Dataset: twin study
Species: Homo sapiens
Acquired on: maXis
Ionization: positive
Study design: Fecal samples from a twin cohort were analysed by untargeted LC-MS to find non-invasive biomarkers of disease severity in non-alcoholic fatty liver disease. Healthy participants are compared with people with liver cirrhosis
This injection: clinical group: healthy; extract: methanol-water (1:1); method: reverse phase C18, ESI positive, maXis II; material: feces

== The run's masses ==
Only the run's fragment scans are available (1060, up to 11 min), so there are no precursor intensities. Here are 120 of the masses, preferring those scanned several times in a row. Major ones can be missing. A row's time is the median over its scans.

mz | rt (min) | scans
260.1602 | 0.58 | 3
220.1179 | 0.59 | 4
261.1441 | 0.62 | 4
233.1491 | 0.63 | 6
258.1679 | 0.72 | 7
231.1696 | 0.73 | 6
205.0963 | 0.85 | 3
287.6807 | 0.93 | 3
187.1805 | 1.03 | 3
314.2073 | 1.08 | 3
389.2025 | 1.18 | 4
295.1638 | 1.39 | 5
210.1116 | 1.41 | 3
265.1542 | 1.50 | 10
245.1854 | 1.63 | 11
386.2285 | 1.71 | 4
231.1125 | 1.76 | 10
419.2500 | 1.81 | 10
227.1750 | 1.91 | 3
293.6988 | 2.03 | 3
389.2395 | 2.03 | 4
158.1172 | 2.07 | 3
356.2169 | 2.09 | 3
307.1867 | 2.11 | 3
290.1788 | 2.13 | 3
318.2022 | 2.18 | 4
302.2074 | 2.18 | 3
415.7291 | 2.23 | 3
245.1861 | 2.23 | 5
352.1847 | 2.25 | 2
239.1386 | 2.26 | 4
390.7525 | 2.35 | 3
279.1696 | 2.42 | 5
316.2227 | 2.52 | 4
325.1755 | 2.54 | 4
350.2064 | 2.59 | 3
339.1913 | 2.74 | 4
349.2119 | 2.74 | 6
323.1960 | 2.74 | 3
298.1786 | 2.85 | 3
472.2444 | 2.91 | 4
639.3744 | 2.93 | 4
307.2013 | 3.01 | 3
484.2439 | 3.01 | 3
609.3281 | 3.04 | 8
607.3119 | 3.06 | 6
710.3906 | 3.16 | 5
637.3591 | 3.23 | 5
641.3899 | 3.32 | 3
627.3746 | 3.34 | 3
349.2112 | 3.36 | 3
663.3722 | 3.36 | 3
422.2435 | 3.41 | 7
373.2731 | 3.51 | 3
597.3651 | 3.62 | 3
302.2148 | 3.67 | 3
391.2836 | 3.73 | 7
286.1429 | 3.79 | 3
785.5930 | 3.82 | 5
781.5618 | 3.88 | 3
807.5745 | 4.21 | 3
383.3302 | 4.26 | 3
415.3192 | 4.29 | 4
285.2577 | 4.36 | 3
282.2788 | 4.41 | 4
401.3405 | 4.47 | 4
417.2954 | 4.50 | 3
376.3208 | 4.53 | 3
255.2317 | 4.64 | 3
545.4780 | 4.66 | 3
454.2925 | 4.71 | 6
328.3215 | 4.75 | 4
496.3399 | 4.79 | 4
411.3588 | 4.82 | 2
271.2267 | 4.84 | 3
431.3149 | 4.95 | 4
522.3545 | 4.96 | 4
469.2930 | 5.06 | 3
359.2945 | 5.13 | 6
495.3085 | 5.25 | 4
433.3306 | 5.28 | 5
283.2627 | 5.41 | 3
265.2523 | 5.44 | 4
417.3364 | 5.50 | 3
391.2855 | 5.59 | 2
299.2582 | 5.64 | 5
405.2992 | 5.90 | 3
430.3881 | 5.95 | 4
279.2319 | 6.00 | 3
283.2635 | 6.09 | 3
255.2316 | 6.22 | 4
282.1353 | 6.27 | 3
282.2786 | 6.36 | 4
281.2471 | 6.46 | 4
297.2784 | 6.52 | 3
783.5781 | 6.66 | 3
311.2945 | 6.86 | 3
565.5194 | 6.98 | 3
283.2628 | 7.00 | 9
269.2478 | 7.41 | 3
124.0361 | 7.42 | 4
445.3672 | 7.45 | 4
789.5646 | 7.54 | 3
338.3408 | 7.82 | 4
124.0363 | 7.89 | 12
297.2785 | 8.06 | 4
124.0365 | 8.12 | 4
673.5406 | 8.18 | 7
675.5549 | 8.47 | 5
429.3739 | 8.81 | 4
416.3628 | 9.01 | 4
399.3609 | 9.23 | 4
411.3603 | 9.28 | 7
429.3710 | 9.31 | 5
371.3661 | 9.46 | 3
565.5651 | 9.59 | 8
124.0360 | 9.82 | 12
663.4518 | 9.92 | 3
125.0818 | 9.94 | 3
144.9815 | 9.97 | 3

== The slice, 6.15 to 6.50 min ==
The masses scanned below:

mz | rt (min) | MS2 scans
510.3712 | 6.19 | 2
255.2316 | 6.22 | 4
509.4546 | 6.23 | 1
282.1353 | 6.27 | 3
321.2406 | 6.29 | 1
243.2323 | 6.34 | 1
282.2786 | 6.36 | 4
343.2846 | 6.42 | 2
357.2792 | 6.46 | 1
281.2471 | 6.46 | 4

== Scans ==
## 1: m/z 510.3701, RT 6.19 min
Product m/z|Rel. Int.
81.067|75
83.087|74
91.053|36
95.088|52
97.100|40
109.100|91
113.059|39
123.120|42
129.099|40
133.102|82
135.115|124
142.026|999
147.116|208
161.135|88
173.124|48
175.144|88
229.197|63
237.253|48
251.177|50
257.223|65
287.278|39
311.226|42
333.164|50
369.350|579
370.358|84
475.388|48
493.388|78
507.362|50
[M+H]+ of C29H52NO4P; a weak lead is CC(C)CCCC(C)C1CCC2C3CC=C4CC(OP(=O)(O)OCCN)CCC4(C)C3CCC12C or something close to it. This scan alone may not settle the call. Confidence 0.69.
Assigned peaks: m/z 97.100 C7H13+; m/z 109.100 C8H13+; m/z 142.026 C2H9NO4P+; m/z 147.116 C11H15+; m/z 369.350 C27H45+
Chance of each structure: CC(C)CCCC(C)C1CCC2C3CC=C4CC(OP(=O)(O)OCCN)CCC4(C)C3CCC12C as [M+H]+ 0.19; CC(C)CCCC(C)C1CCC2C3CC=C4CC(OP5(=O)OCCO5)CCC4(C)C3CCC12C as [M+NH4]+ 0.05; not listed 0.76

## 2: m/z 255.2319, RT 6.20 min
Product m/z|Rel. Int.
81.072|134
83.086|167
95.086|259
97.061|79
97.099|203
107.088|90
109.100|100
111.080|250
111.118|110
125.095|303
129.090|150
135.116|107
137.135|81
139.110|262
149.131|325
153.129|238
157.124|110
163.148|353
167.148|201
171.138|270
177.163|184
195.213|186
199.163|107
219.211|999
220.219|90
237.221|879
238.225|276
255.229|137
The ion is C16H31O2+. Confidence 1.00.
Assigned peaks: m/z 83.086 C6H11+; m/z 95.086 C7H11+; m/z 109.100 C8H13+; m/z 111.080 C7H11O+; m/z 125.095 C8H13O+; m/z 129.090 C7H13O2+; m/z 135.116 C10H15+; m/z 171.138 C10H19O2+; m/z 177.163 C13H21+; m/z 219.211 C16H27+; m/z 237.221 C16H29O+; m/z 255.229 precursor

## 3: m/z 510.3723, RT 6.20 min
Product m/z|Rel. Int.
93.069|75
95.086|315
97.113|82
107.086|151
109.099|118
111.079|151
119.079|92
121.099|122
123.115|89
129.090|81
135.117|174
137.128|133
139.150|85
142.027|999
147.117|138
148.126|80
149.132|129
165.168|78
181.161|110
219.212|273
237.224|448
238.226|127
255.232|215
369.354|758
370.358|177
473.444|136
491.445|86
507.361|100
The ion is C29H53NO4P+. This scan alone may not settle the call.

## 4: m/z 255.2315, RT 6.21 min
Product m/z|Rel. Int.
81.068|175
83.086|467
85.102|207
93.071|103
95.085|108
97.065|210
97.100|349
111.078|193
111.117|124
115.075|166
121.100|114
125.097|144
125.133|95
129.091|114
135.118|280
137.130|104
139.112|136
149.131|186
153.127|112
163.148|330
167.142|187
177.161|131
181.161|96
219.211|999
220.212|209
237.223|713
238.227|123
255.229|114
The ion is C16H31O2+. This scan alone may not settle the call.

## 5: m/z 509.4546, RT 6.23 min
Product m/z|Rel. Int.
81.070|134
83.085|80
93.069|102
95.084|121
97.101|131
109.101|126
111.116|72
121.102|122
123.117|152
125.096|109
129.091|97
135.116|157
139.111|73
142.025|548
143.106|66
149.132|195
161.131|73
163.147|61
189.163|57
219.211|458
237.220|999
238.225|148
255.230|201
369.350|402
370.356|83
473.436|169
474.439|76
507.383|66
Best ion formula, uncertain: C32H61O4+. Confidence 0.52.
Assigned peaks: m/z 81.070 C6H9+; m/z 83.085 C6H11+; m/z 93.069 C7H9+; m/z 95.084 C7H11+; m/z 97.101 C7H13+; m/z 109.101 C8H13+; m/z 111.116 C8H15+; m/z 123.117 C9H15+; m/z 125.096 C8H13O+; m/z 129.091 C7H13O2+; m/z 135.116 C10H15+; m/z 139.111 C9H15O+; m/z 143.106 C8H15O2+; m/z 149.132 C11H17+; m/z 163.147 C12H19+; m/z 189.163 C14H21+; m/z 237.220 C16H29O+; m/z 255.230 C16H31O2+; m/z 473.436 C32H57O2+

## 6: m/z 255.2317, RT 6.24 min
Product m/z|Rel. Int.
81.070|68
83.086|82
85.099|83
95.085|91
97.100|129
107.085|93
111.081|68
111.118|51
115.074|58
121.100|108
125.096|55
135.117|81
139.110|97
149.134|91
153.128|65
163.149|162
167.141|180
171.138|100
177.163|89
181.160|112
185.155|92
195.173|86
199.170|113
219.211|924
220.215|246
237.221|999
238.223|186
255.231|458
The ion is C16H31O2+. Confidence 1.00.
Assigned peaks: m/z 81.070 C6H9+; m/z 83.086 C6H11+; m/z 95.085 C7H11+; m/z 97.100 C7H13+; m/z 107.085 C8H11+; m/z 111.081 C7H11O+; m/z 121.100 C9H13+; m/z 125.096 C8H13O+; m/z 135.117 C10H15+; m/z 139.110 C9H15O+; m/z 171.138 C10H19O2+; m/z 177.163 C13H21+; m/z 195.173 C13H23O+; m/z 199.170 C12H23O2+; m/z 219.211 C16H27+; m/z 237.221 C16H29O+; m/z 255.231 precursor

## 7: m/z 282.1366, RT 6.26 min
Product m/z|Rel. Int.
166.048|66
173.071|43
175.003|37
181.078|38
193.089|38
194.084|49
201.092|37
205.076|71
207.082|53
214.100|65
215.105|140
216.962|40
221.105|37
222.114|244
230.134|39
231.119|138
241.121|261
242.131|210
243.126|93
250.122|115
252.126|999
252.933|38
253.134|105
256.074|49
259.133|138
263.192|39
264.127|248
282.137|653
Mass differences fit CH2O to 252.126, C2H4O2 to 222.114. Formula candidates: C14H21ClN3O+ 0.36.

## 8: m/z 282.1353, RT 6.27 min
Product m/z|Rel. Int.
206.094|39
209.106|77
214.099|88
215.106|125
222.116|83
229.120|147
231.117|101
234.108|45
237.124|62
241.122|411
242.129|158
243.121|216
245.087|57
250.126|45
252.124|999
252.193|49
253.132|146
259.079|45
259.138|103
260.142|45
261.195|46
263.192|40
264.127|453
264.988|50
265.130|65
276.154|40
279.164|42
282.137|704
Mass differences fit CH2O to 252.124. Formula candidates: C14H21ClN3O+ 0.37.

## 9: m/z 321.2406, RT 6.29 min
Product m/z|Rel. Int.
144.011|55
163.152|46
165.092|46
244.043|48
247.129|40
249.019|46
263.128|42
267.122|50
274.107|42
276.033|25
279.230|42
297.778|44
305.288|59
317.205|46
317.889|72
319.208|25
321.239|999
Best ion formula, uncertain: C20H33O3+. This scan alone may not settle the call.

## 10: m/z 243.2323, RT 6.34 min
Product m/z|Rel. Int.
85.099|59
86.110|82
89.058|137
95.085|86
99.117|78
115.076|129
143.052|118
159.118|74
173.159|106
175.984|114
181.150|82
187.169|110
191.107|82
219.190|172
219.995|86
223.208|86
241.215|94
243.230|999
The ion is C15H31O2+. This scan alone may not settle the call.

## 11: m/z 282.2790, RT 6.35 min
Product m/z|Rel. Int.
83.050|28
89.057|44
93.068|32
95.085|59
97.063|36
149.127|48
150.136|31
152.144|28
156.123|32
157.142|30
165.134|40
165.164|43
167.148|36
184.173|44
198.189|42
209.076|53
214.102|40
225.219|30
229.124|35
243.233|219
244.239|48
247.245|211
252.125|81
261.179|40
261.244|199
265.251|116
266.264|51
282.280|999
Mass differences fit NH3 to 265.251. Low-mass fragments fit 165.164 C12H21+, 95.085 C7H11+.

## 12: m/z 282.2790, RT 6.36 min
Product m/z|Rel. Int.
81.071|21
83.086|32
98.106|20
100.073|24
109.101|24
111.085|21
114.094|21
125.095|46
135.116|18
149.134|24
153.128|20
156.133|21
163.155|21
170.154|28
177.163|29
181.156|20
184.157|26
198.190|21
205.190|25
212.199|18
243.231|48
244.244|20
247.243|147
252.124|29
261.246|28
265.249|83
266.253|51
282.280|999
The ion is C18H36NO+.

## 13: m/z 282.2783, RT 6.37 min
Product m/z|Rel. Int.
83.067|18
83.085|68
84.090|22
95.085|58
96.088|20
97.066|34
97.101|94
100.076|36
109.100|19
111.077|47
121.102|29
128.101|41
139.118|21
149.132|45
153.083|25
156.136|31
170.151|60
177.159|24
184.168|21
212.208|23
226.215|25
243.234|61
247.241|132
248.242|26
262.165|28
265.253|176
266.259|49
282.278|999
Likely formula C18H35NO ([M+H]+, ion C18H36NO+). Confidence 0.74.
Assigned peaks: m/z 83.085 C6H11+; m/z 95.085 C7H11+; m/z 97.101 C7H13+; m/z 100.076 C5H10NO+; m/z 109.100 C8H13+; m/z 121.102 C9H13+; m/z 149.132 C11H17+; m/z 184.168 C11H22NO+; m/z 226.215 C14H28NO+; m/z 247.241 C18H31+; m/z 265.253 C18H33O+; m/z 282.278 precursor

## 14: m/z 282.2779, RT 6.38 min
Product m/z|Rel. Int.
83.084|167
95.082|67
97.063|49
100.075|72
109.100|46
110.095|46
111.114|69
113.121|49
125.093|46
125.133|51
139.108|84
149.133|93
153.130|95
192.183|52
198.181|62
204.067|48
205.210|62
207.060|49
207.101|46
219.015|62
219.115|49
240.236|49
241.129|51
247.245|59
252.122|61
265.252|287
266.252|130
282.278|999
The ion is C18H36NO+.

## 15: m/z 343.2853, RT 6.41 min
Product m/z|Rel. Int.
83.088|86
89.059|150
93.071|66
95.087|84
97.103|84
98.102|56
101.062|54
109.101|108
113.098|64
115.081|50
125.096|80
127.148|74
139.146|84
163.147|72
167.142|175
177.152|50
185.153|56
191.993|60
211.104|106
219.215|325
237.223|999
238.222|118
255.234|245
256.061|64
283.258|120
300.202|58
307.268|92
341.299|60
Best ion formula, uncertain: C20H39O4+. This scan alone may not settle the call.

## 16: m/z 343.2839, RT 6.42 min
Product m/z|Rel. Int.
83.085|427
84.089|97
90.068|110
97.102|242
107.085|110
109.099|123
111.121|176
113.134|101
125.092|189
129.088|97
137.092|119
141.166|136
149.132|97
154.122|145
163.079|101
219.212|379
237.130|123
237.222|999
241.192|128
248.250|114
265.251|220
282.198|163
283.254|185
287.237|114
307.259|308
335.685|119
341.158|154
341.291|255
Best ion formula, uncertain: C20H39O4+.

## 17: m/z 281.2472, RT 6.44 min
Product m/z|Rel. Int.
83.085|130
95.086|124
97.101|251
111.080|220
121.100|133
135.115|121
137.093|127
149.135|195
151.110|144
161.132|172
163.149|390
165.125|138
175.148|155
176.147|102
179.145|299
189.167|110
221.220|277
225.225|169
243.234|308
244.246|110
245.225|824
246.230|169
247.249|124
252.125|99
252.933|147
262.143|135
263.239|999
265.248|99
The ion is C18H33O2+.

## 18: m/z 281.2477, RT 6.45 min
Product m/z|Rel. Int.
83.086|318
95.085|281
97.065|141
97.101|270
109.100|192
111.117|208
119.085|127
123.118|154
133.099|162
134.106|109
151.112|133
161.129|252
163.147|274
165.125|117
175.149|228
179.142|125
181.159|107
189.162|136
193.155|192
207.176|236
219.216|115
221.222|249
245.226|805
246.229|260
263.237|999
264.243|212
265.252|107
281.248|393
Likely formula C18H32O2 ([M+H]+, ion C18H33O2+). Confidence 0.81. Likely class: Fatty Acyls.
Assigned peaks: m/z 83.086 C6H11+; m/z 95.085 C7H11+; m/z 97.065 C6H9O+; m/z 97.101 C7H13+; m/z 109.100 C8H13+; m/z 111.117 C8H15+; m/z 119.085 C9H11+; m/z 163.147 C12H19+; m/z 179.142 C12H19O+; m/z 181.159 C12H21O+; m/z 245.226 C18H29+; m/z 263.237 C18H31O+; m/z 281.248 precursor

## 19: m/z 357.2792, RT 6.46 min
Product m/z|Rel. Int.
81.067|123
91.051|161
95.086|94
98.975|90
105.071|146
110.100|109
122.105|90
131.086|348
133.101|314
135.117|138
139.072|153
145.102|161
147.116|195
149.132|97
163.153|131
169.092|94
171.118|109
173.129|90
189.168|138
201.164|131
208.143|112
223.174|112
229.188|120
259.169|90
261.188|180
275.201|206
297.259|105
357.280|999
Best ion formula, uncertain: C24H37O2+.

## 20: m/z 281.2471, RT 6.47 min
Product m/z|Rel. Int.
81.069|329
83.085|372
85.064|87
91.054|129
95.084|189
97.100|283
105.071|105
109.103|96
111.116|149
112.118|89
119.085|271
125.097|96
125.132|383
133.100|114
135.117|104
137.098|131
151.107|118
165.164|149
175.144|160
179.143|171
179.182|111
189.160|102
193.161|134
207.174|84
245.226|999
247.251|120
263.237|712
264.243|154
The ion is C18H33O2+. Confidence 1.00. Likely class: Fatty Acyls.
Assigned peaks: m/z 81.069 C6H9+; m/z 83.085 C6H11+; m/z 85.064 C5H9O+; m/z 91.054 C7H7+; m/z 95.084 C7H11+; m/z 97.100 C7H13+; m/z 111.116 C8H15+; m/z 119.085 C9H11+; m/z 125.132 C9H17+; m/z 133.100 C10H13+; m/z 135.117 C10H15+; m/z 179.143 C12H19O+; m/z 207.174 C14H23O+; m/z 245.226 C18H29+; m/z 263.237 C18H31O+

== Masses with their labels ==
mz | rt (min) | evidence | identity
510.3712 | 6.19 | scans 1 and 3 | tentatively CC(C)CCCC(C)C1CCC2C3CC=C4CC(OP(=O)(O)OCCN)CCC4(C)C3CCC12C or an isomer, C29H52NO4P [M+H]+
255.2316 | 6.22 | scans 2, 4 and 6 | C16H31O2+
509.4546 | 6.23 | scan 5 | tentatively C32H61O4+
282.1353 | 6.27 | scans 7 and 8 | unknown
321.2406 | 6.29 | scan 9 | tentatively C20H33O3+
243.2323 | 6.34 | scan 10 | probably C15H31O2+
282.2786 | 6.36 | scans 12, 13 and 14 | probably C18H35NO [M+H]+
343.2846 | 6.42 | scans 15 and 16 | tentatively C20H39O4+
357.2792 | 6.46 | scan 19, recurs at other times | tentatively C24H37O2+ (perhaps background, or a peak's tail)
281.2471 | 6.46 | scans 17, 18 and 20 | probably C18H32O2 [M+H]+